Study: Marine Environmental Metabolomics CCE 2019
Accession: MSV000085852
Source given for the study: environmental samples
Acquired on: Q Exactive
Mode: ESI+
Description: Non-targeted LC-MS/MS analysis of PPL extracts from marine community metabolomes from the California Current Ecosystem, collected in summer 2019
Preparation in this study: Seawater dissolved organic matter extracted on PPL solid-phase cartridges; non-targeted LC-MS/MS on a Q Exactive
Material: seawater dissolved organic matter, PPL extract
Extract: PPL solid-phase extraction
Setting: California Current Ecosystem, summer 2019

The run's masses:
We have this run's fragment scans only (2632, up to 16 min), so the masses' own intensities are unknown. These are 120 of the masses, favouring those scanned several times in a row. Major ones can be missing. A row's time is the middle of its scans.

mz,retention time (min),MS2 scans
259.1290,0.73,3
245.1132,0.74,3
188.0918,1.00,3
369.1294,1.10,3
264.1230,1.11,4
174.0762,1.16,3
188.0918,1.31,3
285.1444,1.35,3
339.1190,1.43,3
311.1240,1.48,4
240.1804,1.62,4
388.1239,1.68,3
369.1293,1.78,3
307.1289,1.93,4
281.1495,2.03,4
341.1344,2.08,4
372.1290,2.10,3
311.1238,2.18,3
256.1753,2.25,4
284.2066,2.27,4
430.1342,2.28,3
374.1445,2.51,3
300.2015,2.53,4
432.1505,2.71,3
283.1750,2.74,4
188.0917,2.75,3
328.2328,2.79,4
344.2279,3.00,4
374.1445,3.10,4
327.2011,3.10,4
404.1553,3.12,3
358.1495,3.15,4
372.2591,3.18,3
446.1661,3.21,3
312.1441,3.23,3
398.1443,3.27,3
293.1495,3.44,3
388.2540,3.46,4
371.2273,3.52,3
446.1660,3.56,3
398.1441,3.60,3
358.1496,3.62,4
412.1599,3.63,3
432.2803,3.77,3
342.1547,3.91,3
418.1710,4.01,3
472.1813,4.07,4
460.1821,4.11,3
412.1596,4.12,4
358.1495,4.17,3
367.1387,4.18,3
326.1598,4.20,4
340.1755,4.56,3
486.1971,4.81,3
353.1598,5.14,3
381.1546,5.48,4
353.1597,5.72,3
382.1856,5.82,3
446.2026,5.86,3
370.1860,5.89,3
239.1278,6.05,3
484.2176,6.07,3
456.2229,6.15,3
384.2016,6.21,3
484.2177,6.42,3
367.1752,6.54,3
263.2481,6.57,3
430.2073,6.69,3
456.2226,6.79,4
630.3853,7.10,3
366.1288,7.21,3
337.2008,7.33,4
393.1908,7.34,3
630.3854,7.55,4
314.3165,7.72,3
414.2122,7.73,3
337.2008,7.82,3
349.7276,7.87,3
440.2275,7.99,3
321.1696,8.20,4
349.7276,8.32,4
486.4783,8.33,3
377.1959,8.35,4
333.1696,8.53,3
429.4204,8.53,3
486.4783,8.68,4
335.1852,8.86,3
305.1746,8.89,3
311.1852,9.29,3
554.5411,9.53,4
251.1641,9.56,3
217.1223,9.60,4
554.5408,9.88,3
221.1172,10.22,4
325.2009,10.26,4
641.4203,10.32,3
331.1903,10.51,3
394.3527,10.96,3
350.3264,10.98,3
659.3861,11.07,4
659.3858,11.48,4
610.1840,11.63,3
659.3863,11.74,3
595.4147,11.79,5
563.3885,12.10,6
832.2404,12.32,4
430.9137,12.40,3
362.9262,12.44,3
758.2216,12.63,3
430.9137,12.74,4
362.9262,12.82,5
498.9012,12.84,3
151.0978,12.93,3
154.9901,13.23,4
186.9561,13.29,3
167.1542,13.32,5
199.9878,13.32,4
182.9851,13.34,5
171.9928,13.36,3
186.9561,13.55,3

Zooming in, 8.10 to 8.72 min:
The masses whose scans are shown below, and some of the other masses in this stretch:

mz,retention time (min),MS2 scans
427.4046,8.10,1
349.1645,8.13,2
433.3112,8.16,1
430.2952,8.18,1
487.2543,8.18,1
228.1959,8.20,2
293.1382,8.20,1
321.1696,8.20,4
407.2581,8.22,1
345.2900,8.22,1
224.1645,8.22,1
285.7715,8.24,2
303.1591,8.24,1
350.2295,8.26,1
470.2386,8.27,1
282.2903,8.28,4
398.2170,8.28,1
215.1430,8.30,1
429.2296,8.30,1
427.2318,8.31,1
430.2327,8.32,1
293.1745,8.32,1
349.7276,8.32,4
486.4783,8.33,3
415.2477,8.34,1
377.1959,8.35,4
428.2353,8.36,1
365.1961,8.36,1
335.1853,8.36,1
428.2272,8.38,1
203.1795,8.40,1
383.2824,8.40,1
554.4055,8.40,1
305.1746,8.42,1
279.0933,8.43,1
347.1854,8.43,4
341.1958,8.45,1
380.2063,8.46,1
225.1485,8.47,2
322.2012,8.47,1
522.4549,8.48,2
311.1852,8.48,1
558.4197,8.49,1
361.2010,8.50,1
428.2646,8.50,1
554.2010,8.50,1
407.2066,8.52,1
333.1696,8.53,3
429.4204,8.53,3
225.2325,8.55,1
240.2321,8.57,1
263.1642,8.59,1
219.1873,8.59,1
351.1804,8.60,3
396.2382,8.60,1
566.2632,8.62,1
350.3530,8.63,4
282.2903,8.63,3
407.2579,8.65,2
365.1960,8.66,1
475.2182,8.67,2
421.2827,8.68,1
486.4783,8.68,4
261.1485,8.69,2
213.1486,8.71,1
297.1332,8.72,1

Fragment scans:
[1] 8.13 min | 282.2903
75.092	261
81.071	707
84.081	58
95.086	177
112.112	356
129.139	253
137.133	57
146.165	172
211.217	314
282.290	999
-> Likely formula C17H35N3 ([M+H]+, ion C17H36N3+). Estimated probability 0.99.
Peaks:
- m/z 75.092 C3H11N2+
- m/z 81.071 C6H9+
- m/z 84.081 C5H10N+
- m/z 95.086 C7H11+
- m/z 112.112 C7H14N+
- m/z 129.139 C7H17N2+
- m/z 137.133 C10H17+
- m/z 146.165 C7H20N3+
- m/z 211.217 C13H27N2+ (C4H9N lost)
- m/z 282.290 precursor
Candidates for C17H35N3 [M+H]+, with the chance of each:
- 8% CC(C)=CCCC(C)=CCNCCCNCCCCN (in silico)
- 6% CC(C)=CCCC(C)=CCNCCCCNCCCN (in silico)
- 86% something else

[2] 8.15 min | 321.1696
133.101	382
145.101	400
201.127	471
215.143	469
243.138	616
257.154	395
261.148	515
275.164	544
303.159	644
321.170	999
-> Likely formula C18H24O5 ([M+H]+, ion C18H25O5+). Estimated probability 0.86.
Peaks:
- m/z 145.101 C11H13+
- m/z 201.127 C14H17O+
- m/z 215.143 C15H19O+
- m/z 243.138 C16H19O2+ (C2H6O3 lost)
- m/z 257.154 C17H21O2+ (CH2O2 + H2O lost)
- m/z 275.164 C17H23O3+ (CH2O2 lost)
- m/z 303.159 C18H23O4+ (H2O lost)
- m/z 321.170 precursor

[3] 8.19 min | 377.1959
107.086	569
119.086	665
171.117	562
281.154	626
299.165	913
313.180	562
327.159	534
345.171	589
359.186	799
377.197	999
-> Likely formula C21H28O6 ([M+H]+, ion C21H29O6+). Estimated probability 0.72. Class: Prenol lipids.
Peaks:
- m/z 107.086 C8H11+
- m/z 119.086 C9H11+
- m/z 171.117 C13H15+
- m/z 281.154 C19H21O2+
- m/z 299.165 C19H23O3+ (C2H6O3 lost)
- m/z 313.180 C20H25O3+ (CH2O2 + H2O lost)
- m/z 327.159 C20H23O4+
- m/z 345.171 C20H25O5+ (CH4O lost)
- m/z 359.186 C21H27O5+ (H2O lost)
- m/z 377.197 precursor
Candidates for C21H28O6 [M+H]+, with the chance of each:
- 17% picrasin B, COC1=C(C)C2CC(=O)OC3CC4C(C)CC(O)C(=O)C4(C)C(C1=O)C32C
- 4% COC1CC(C)C2CC3OC(=O)CC4C(C)=C(O)C(=O)C(C2(C)C1=O)C34C (in silico)
- 3% COC1CC2(C)C(CC3OC34C(O)C(C(C)C)CC3OC324)C2=C1C(=O)OC2
- 76% something else

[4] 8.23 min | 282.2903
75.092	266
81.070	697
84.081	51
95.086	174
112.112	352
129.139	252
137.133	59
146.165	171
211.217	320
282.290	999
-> Likely formula C17H35N3 ([M+H]+, ion C17H36N3+). Estimated probability 0.99.
Peaks:
- m/z 75.092 C3H11N2+
- m/z 81.070 C6H9+
- m/z 84.081 C5H10N+
- m/z 95.086 C7H11+
- m/z 112.112 C7H14N+
- m/z 129.139 C7H17N2+
- m/z 137.133 C10H17+
- m/z 146.165 C7H20N3+
- m/z 211.217 C13H27N2+ (C4H9N lost)
- m/z 282.290 precursor
Candidates for C17H35N3 [M+H]+, with the chance of each:
- 8% CC(C)=CCCC(C)=CCNCCCNCCCCN (in silico)
- 6% CC(C)=CCCC(C)=CCNCCCCNCCCN (in silico)
- 86% something else

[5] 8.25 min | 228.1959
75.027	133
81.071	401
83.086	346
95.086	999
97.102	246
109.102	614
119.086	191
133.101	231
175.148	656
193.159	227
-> Ion formula C13H26NO2+; adduct and structure open. Estimated probability 1.00. Class: Fatty Acyls.
Peaks:
- m/z 81.071 C6H9+
- m/z 83.086 C6H11+
- m/z 95.086 C7H11+
- m/z 97.102 C7H13+
- m/z 109.102 C8H13+
- m/z 119.086 C9H11+
- m/z 175.148 C13H19+ (2 H2O + NH3 lost)
- m/z 193.159 C13H21O+ (H2O + NH3 lost)

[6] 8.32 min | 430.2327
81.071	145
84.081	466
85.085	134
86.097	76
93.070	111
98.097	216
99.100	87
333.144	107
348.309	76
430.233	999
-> Fragments with one fitting formula: 98.097 C6H12N+, 93.070 C7H9+, 86.097 C5H12N+, 84.081 C5H10N+, 81.071 C6H9+. No formula scored well. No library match.

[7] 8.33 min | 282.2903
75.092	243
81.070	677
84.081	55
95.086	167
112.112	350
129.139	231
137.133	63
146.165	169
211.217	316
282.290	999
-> Likely formula C17H35N3 ([M+H]+, ion C17H36N3+). Estimated probability 0.99.
Peaks:
- m/z 75.092 C3H11N2+
- m/z 81.070 C6H9+
- m/z 84.081 C5H10N+
- m/z 95.086 C7H11+
- m/z 112.112 C7H14N+
- m/z 129.139 C7H17N2+
- m/z 137.133 C10H17+
- m/z 146.165 C7H20N3+
- m/z 211.217 C13H27N2+ (C4H9N lost)
- m/z 282.290 precursor
Candidates for C17H35N3 [M+H]+, with the chance of each:
- 8% CC(C)=CCCC(C)=CCNCCCNCCCCN (in silico)
- 6% CC(C)=CCCC(C)=CCNCCCCNCCCN (in silico)
- 86% something else

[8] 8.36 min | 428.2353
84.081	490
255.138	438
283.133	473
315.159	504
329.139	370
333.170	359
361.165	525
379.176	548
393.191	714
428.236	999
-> Fragments with one fitting formula: 84.081 C5H10N+. No formula scored well. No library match.

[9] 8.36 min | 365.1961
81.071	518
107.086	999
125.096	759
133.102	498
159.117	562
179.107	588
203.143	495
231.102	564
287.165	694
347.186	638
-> Ion formula C20H29O6+; adduct and structure open. Estimated probability 1.00.
Peaks:
- m/z 81.071 C6H9+
- m/z 107.086 C8H11+
- m/z 125.096 C8H13O+
- m/z 159.117 C12H15+
- m/z 179.107 C11H15O2+
- m/z 203.143 C14H19O+
- m/z 231.102 C14H15O3+
- m/z 287.165 C18H23O3+ (C2H6O3 lost)
- m/z 347.186 C20H27O5+ (H2O lost)

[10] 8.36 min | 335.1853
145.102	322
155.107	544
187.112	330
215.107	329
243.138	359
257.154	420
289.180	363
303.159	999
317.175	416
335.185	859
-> Ion formula C19H27O5+; adduct and structure open. Estimated probability 1.00.
Peaks:
- m/z 145.102 C11H13+
- m/z 155.107 C9H15O2+
- m/z 187.112 C13H15O+
- m/z 215.107 C14H15O2+
- m/z 243.138 C16H19O2+ (C3H8O3 lost)
- m/z 257.154 C17H21O2+ (C2H6O3 lost)
- m/z 289.180 C18H25O3+ (CH2O2 lost)
- m/z 303.159 C18H23O4+ (CH4O lost)
- m/z 317.175 C19H25O4+ (H2O lost)
- m/z 335.185 precursor

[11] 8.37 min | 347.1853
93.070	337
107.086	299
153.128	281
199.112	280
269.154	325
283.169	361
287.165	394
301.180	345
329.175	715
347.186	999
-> Ion formula C20H27O5+; adduct and structure open. Estimated probability 0.99.
Peaks:
- m/z 93.070 C7H9+
- m/z 107.086 C8H11+
- m/z 153.128 C10H17O+
- m/z 199.112 C14H15O+
- m/z 269.154 C18H21O2+ (C2H6O3 lost)
- m/z 283.169 C19H23O2+ (CH2O2 + H2O lost)
- m/z 287.165 C18H23O3+ (C2H4O2 lost)
- m/z 301.180 C19H25O3+ (CH2O2 lost)
- m/z 329.175 C20H25O4+ (H2O lost)
- m/z 347.186 precursor

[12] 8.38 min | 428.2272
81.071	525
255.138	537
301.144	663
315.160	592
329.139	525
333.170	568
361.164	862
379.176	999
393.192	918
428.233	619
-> Losses from the precursor: H2O + NH3 to 393.192. Fragments with one fitting formula: 81.071 C6H9+. No formula scored well. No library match.

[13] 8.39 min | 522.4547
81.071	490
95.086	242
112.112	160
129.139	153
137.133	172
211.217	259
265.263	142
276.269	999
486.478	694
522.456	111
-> Fragments with one fitting formula: 137.133 C10H17+, 129.139 C7H17N2+, 112.112 C7H14N+, 95.086 C7H11+, 81.071 C6H9+. No formula scored well. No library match.

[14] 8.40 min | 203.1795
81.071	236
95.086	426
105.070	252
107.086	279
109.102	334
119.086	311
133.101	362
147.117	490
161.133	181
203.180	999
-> Ion formula C15H23+; adduct and structure open. Estimated probability 1.00.
Peaks:
- m/z 81.071 C6H9+
- m/z 95.086 C7H11+
- m/z 105.070 C8H9+ (C7H14 lost)
- m/z 107.086 C8H11+ (C7H12 lost)
- m/z 109.102 C8H13+ (C7H10 lost)
- m/z 119.086 C9H11+ (C6H12 lost)
- m/z 147.117 C11H15+ (C4H8 lost)
- m/z 161.133 C12H17+ (C3H6 lost)
- m/z 203.180 precursor

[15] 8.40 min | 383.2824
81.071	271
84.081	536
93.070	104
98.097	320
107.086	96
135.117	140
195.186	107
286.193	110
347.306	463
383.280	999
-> Losses from the precursor: HCl to 347.306. Fragments with one fitting formula: 135.117 C10H15+, 107.086 C8H11+, 98.097 C6H12N+, 93.070 C7H9+, 84.081 C5H10N+, 81.071 C6H9+. No formula scored well. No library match.

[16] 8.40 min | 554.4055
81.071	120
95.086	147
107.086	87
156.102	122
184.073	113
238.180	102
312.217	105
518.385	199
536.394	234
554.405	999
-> Losses from the precursor: 2 H2O to 518.385. Fragments with one fitting formula: 156.102 C8H14NO2+, 107.086 C8H11+, 95.086 C7H11+, 81.071 C6H9+. No formula scored well. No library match.

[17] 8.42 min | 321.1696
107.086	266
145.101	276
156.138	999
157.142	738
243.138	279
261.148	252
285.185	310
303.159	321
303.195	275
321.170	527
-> Likely formula C18H24O5 ([M+H]+, ion C18H25O5+). Estimated probability 0.92.
Peaks:
- m/z 107.086 C8H11+
- m/z 145.101 C11H13+
- m/z 243.138 C16H19O2+ (C2H6O3 lost)
- m/z 261.148 C16H21O3+ (C2H4O2 lost)
- m/z 303.159 C18H23O4+ (H2O lost)
- m/z 321.170 precursor

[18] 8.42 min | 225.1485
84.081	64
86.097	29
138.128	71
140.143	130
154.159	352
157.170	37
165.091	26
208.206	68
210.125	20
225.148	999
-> Fragments with one fitting formula: 86.097 C5H12N+. No formula scored well. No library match.

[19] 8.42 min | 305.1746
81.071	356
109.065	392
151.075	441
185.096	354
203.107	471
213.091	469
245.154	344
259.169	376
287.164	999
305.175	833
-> Ion formula C18H25O4+; adduct and structure open. Estimated probability 1.00.
Peaks:
- m/z 81.071 C6H9+
- m/z 109.065 C7H9O+
- m/z 151.075 C9H11O2+
- m/z 185.096 C13H13O+
- m/z 203.107 C13H15O2+
- m/z 245.154 C16H21O2+ (C2H4O2 lost)
- m/z 305.175 precursor

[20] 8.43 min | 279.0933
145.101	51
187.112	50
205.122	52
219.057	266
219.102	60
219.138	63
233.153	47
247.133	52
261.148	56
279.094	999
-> Ion formula probably C18H16OP+. A better scan would help confirm this.

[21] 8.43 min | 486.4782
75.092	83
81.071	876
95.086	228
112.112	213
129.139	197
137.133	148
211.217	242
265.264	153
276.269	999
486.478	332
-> Likely formula C32H59N3 ([M+H]+, ion C32H60N3+). Estimated probability 0.79.
Peaks:
- m/z 75.092 C3H11N2+
- m/z 81.071 C6H9+
- m/z 95.086 C7H11+
- m/z 112.112 C7H14N+
- m/z 129.139 C7H17N2+
- m/z 137.133 C10H17+
- m/z 211.217 C13H27N2+
- m/z 265.264 C17H33N2+
- m/z 276.269 C19H34N+
- m/z 486.478 precursor
Candidates for C32H59N3 [M+H]+, with the chance of each:
- 7% CC(C)=CCCC(C)=CCCC(C)=CCNCCCCNCCCNCC=C(C)CCC=C(C)C (in silico)
- 3% CC(C)=CCCC(C)=CCCC(C)=CCNCCCCN(CC=C(C)CCC=C(C)C)CCCN (in silico)
- 90% something else

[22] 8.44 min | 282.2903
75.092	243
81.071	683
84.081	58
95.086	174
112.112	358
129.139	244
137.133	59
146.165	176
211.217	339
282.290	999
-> Likely formula C17H35N3 ([M+H]+, ion C17H36N3+). Estimated probability 0.99.
Peaks:
- m/z 75.092 C3H11N2+
- m/z 81.071 C6H9+
- m/z 84.081 C5H10N+
- m/z 95.086 C7H11+
- m/z 112.112 C7H14N+
- m/z 129.139 C7H17N2+
- m/z 137.133 C10H17+
- m/z 146.165 C7H20N3+
- m/z 211.217 C13H27N2+ (C4H9N lost)
- m/z 282.290 precursor
Candidates for C17H35N3 [M+H]+, with the chance of each:
- 8% CC(C)=CCCC(C)=CCNCCCNCCCCN (in silico)
- 6% CC(C)=CCCC(C)=CCNCCCCNCCCN (in silico)
- 86% something else

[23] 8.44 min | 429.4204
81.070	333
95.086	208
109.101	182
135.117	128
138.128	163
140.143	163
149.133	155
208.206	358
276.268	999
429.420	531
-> [M+H]+ of C29H52N2; a weak lead is CC(C)=CCNCCCCN(CC=C(C)C)CC1C(C)=CCC2C(C)(C)CCCC12C or something close to it. Estimated probability 0.51.
Peaks:
- m/z 81.070 C6H9+
- m/z 95.086 C7H11+
- m/z 109.101 C8H13+
- m/z 135.117 C10H15+
- m/z 138.128 C9H16N+
- m/z 140.143 C9H18N+
- m/z 149.133 C11H17+
- m/z 208.206 C14H26N+
- m/z 276.268 C19H34N+
- m/z 429.420 precursor
Candidates for C29H52N2 [M+H]+, with the chance of each:
- 19% CC(C)=CCNCCCCN(CC=C(C)C)CC1C(C)=CCC2C(C)(C)CCCC12C
- 10% CC(C)=CCCC(C)=CCCC(C)=CCNCCCCNCC=C(C)CCC=C(C)C (in silico)
- 71% something else

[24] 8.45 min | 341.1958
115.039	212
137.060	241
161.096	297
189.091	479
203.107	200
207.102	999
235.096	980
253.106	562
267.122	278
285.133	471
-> Likely formula C18H28O6 ([M+H]+, ion C18H29O6+). Estimated probability 0.72.
Peaks:
- m/z 115.039 C5H7O3+
- m/z 137.060 C8H9O2+
- m/z 161.096 C11H13O+
- m/z 207.102 C12H15O3+

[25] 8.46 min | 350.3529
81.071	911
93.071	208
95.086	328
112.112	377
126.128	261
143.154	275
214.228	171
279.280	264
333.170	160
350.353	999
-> [M+H]+ of C22H43N3; a weak lead is CC(C)=CCCC(C)=CCCC(C)=CCNCCCNCCCCN or something close to it. Estimated probability 0.50.
Peaks:
- m/z 81.071 C6H9+
- m/z 93.071 C7H9+
- m/z 95.086 C7H11+
- m/z 112.112 C7H14N+
- m/z 126.128 C8H16N+
- m/z 143.154 C8H19N2+
- m/z 214.228 C12H28N3+
- m/z 279.280 C18H35N2+ (C4H9N lost)
- m/z 350.353 precursor

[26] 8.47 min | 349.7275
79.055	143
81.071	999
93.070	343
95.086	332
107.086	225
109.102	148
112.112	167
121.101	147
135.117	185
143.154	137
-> Fragments with one fitting formula: 143.154 C8H19N2+, 135.117 C10H15+, 121.101 C9H13+, 112.112 C7H14N+, 109.102 C8H13+, 107.086 C8H11+, 95.086 C7H11+, 93.070 C7H9+, 81.071 C6H9+, 79.055 C6H7+. No formula scored well. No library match.

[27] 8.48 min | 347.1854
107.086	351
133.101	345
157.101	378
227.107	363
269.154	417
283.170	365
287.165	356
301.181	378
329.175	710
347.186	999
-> Ion formula C20H27O5+; adduct and structure open. Estimated probability 1.00.
Peaks:
- m/z 107.086 C8H11+
- m/z 157.101 C12H13+
- m/z 227.107 C15H15O2+
- m/z 269.154 C18H21O2+ (C2H6O3 lost)
- m/z 283.170 C19H23O2+ (CH2O2 + H2O lost)
- m/z 287.165 C18H23O3+ (C2H4O2 lost)
- m/z 301.181 C19H25O3+ (CH2O2 lost)
- m/z 329.175 C20H25O4+ (H2O lost)
- m/z 347.186 precursor

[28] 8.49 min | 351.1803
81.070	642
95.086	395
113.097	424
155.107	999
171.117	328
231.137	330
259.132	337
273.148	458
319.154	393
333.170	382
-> Ion formula C19H27O6+; adduct and structure open. Estimated probability 0.99.
Peaks:
- m/z 81.070 C6H9+
- m/z 95.086 C7H11+
- m/z 113.097 C7H13O+
- m/z 155.107 C9H15O2+
- m/z 171.117 C13H15+
- m/z 273.148 C17H21O3+ (C2H6O3 lost)
- m/z 319.154 C18H23O5+ (CH4O lost)
- m/z 333.170 C19H25O5+ (H2O lost)

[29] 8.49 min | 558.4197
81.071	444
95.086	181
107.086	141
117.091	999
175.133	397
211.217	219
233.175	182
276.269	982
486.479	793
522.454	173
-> Ion formula C27H60NO10+; adduct and structure open. A better scan would help confirm this. Estimated probability 0.92.
Peaks:
- m/z 81.071 C6H9+
- m/z 95.086 C7H11+
- m/z 107.086 C8H11+
- m/z 117.091 C6H13O2+
- m/z 175.133 C9H19O3+
- m/z 233.175 C12H25O4+
- m/z 276.269 C19H34N+

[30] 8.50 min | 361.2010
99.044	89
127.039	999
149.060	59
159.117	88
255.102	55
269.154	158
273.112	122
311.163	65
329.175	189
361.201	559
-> Ion formula C21H29O5+; adduct and structure open. Estimated probability 0.98.
Peaks:
- m/z 99.044 C5H7O2+
- m/z 127.039 C6H7O3+
- m/z 149.060 C9H9O2+
- m/z 159.117 C12H15+
- m/z 269.154 C18H21O2+ (C3H8O3 lost)
- m/z 273.112 C16H17O4+ (C5H12O lost)
- m/z 361.201 precursor

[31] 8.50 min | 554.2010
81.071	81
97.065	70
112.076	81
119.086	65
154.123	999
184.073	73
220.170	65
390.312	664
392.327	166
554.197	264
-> Fragments with one fitting formula: 154.123 C9H16NO+, 119.086 C9H11+, 112.076 C6H10NO+, 97.065 C6H9O+, 81.071 C6H9+. No formula scored well. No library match.

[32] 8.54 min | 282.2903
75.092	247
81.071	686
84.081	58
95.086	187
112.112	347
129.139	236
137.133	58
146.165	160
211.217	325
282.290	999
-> Likely formula C17H35N3 ([M+H]+, ion C17H36N3+). Estimated probability 0.99.
Peaks:
- m/z 75.092 C3H11N2+
- m/z 81.071 C6H9+
- m/z 84.081 C5H10N+
- m/z 95.086 C7H11+
- m/z 112.112 C7H14N+
- m/z 129.139 C7H17N2+
- m/z 137.133 C10H17+
- m/z 146.165 C7H20N3+
- m/z 211.217 C13H27N2+ (C4H9N lost)
- m/z 282.290 precursor
Candidates for C17H35N3 [M+H]+, with the chance of each:
- 8% CC(C)=CCCC(C)=CCNCCCNCCCCN (in silico)
- 6% CC(C)=CCCC(C)=CCNCCCCNCCCN (in silico)
- 86% something else

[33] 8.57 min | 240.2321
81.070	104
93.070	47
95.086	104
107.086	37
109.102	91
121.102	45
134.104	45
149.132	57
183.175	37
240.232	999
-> Ion formula C15H30NO+; adduct and structure open. Estimated probability 0.99.
Peaks:
- m/z 81.070 C6H9+
- m/z 93.070 C7H9+
- m/z 95.086 C7H11+
- m/z 107.086 C8H11+
- m/z 109.102 C8H13+
- m/z 121.102 C9H13+
- m/z 183.175 C12H23O+ (C3H7N lost)
- m/z 240.232 precursor

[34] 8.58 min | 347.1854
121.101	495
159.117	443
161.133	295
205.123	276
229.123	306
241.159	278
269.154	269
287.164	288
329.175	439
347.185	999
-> Ion formula C20H27O5+; adduct and structure open. Estimated probability 1.00.
Peaks:
- m/z 121.101 C9H13+
- m/z 159.117 C12H15+
- m/z 161.133 C12H17+
- m/z 205.123 C13H17O2+
- m/z 229.123 C15H17O2+
- m/z 241.159 C17H21O+
- m/z 269.154 C18H21O2+ (C2H6O3 lost)
- m/z 287.164 C18H23O3+ (C2H4O2 lost)
- m/z 347.185 precursor

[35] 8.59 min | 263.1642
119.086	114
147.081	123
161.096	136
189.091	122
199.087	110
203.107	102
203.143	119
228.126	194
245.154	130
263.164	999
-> Ion formula C16H23O3+; adduct and structure open. Estimated probability 1.00.
Peaks:
- m/z 119.086 C9H11+
- m/z 147.081 C10H11O+
- m/z 161.096 C11H13O+
- m/z 189.091 C12H13O2+ (C4H10O lost)
- m/z 203.107 C13H15O2+ (C3H8O lost)
- m/z 203.143 C14H19O+ (C2H4O2 lost)
- m/z 245.154 C16H21O2+ (H2O lost)
- m/z 263.164 precursor

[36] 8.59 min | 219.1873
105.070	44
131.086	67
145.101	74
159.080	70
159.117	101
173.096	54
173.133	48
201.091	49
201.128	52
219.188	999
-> Fragments with one fitting formula: 173.133 C13H17+, 159.117 C12H15+, 145.101 C11H13+, 131.086 C10H11+, 105.070 C8H9+. No formula scored well. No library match.

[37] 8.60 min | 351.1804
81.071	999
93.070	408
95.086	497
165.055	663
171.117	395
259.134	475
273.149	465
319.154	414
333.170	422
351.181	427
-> Likely formula C19H26O6 ([M+H]+, ion C19H27O6+). Estimated probability 0.82.
Peaks:
- m/z 81.071 C6H9+
- m/z 93.070 C7H9+
- m/z 95.086 C7H11+
- m/z 165.055 C9H9O3+
- m/z 171.117 C13H15+
- m/z 259.134 C16H19O3+ (C3H8O3 lost)
- m/z 273.149 C17H21O3+ (C2H6O3 lost)
- m/z 319.154 C18H23O5+ (CH4O lost)
- m/z 333.170 C19H25O5+ (H2O lost)
- m/z 351.181 precursor

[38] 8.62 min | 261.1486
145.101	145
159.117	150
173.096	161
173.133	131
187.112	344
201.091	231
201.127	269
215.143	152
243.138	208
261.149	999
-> Ion formula C16H21O3+; adduct and structure open. Estimated probability 1.00.
Peaks:
- m/z 145.101 C11H13+
- m/z 159.117 C12H15+
- m/z 173.096 C12H13O+ (C4H8O2 lost)
- m/z 173.133 C13H17+ (C3H4O3 lost)
- m/z 187.112 C13H15O+ (C3H6O2 lost)
- m/z 201.091 C13H13O2+ (C3H8O lost)
- m/z 201.127 C14H17O+ (C2H4O2 lost)
- m/z 261.149 precursor

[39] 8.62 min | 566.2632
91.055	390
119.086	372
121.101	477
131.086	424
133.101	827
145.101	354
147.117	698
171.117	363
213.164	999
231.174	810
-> A weak lead: SQMG 16:4, C25H40O11S, [M+NH4]+. Estimated probability 0.56.
Peaks:
- m/z 91.055 C7H7+
- m/z 119.086 C9H11+
- m/z 121.101 C9H13+
- m/z 131.086 C10H11+
- m/z 145.101 C11H13+
- m/z 147.117 C11H15+
- m/z 171.117 C13H15+
- m/z 213.164 C16H21+
- m/z 231.174 C16H23O+

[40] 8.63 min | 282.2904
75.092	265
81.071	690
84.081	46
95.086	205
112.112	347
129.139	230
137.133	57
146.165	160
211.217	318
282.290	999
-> Likely formula C17H35N3 ([M+H]+, ion C17H36N3+). Estimated probability 0.99.
Peaks:
- m/z 75.092 C3H11N2+
- m/z 81.071 C6H9+
- m/z 84.081 C5H10N+
- m/z 95.086 C7H11+
- m/z 112.112 C7H14N+
- m/z 129.139 C7H17N2+
- m/z 137.133 C10H17+
- m/z 146.165 C7H20N3+
- m/z 211.217 C13H27N2+ (C4H9N lost)
- m/z 282.290 precursor
Candidates for C17H35N3 [M+H]+, with the chance of each:
- 8% CC(C)=CCCC(C)=CCNCCCNCCCCN (in silico)
- 6% CC(C)=CCCC(C)=CCNCCCCNCCCN (in silico)
- 86% something else

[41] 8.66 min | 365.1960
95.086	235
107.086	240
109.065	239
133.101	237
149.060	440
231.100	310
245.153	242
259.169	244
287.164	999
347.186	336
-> Likely formula C20H28O6 ([M+H]+, ion C20H29O6+). Estimated probability 0.91.
Peaks:
- m/z 95.086 C7H11+
- m/z 107.086 C8H11+
- m/z 109.065 C7H9O+
- m/z 149.060 C9H9O2+
- m/z 259.169 C17H23O2+
- m/z 347.186 C20H27O5+ (H2O lost)
Candidates for C20H28O6 [M+H]+, with the chance of each:
- 9% CC(=O)OC1CCC(C)(C)C2(O)C(O)C3C(=O)C4=C(CC3CC12)OCC4
- 4% COC(=O)C1(C)CCCC2(C)C1CCC1(O)OC12CCC1=CCOC1=O
- 87% something else

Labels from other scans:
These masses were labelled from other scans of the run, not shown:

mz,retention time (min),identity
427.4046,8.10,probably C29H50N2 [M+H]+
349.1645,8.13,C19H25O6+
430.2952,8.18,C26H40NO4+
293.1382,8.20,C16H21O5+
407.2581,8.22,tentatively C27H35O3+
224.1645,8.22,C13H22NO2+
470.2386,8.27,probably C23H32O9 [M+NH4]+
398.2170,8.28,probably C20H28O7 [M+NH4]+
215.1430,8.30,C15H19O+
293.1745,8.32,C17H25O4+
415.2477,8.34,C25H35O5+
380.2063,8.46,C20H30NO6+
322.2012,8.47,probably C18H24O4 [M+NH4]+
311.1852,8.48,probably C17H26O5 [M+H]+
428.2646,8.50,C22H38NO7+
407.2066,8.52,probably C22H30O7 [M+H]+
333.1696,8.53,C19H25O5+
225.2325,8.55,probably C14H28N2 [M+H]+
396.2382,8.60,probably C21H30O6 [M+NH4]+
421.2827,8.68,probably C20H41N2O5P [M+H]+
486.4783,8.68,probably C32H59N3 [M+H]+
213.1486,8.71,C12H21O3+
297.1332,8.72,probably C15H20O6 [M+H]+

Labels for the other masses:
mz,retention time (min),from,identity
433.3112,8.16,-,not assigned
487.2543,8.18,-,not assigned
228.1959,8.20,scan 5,C13H26NO2+
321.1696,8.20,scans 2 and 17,probably C18H24O5 [M+H]+
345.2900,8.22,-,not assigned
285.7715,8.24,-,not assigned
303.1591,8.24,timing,probably [M+H-H2O]+ of the molecule that gives 321.1696 (C18H24O5)
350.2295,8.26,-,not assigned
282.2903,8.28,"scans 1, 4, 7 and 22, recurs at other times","probably C17H35N3 [M+H]+ (perhaps background, or a peak's tail)"
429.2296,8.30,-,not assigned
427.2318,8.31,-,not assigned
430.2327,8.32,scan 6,not assigned
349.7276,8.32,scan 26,not assigned
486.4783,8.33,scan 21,probably C32H59N3 [M+H]+
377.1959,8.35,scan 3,probably C21H28O6 [M+H]+
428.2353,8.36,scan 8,not assigned
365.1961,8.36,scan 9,C20H29O6+
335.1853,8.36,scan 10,C19H27O5+
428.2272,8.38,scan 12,not assigned
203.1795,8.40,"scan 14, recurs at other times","C15H23+ (perhaps background, or a peak's tail)"
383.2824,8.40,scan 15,not assigned
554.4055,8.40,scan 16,not assigned
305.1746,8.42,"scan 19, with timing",probably [M+H]+ of the molecule that gives 322.2012 (C18H24O4)
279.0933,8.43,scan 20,tentatively C18H16OP+
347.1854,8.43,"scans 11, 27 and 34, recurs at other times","C20H27O5+ (perhaps background, or a peak's tail)"
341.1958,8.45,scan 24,probably C18H28O6 [M+H]+
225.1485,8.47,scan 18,not assigned
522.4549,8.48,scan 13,not assigned
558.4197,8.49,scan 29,probably C27H60NO10+
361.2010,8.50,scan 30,C21H29O5+
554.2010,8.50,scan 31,not assigned
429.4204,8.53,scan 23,"tentatively CC(C)=CCNCCCCN(CC=C(C)C)CC1C(C)=CCC2C(C)(C)CCCC12C or an isomer, C29H52N2 [M+H]+"
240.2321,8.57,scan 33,C15H30NO+
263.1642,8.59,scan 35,C16H23O3+
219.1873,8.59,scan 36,not assigned
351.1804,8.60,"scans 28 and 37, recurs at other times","probably C19H26O6 [M+H]+ (perhaps background, or a peak's tail)"
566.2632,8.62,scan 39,"tentatively SQMG 16:4, C25H40O11S [M+NH4]+"
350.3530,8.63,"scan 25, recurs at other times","tentatively CC(C)=CCCC(C)=CCCC(C)=CCNCCCNCCCCN or an isomer, C22H43N3 [M+H]+ (perhaps background, or a peak's tail)"
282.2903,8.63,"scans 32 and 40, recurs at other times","probably C17H35N3 [M+H]+ (perhaps background, or a peak's tail)"
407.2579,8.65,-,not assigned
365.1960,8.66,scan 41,probably C20H28O6 [M+H]+
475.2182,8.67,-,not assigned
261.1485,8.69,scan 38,C16H21O3+

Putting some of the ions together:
- At 8.20 min, 2 masses probably come from one molecule, C18H24O5: 321.1696 [M+H]+ and 303.1591 [M+H-H2O]+.
- At 8.47 min, 2 masses probably come from one molecule, C18H24O4: 322.2012 [M+NH4]+ and 305.1746 [M+H]+.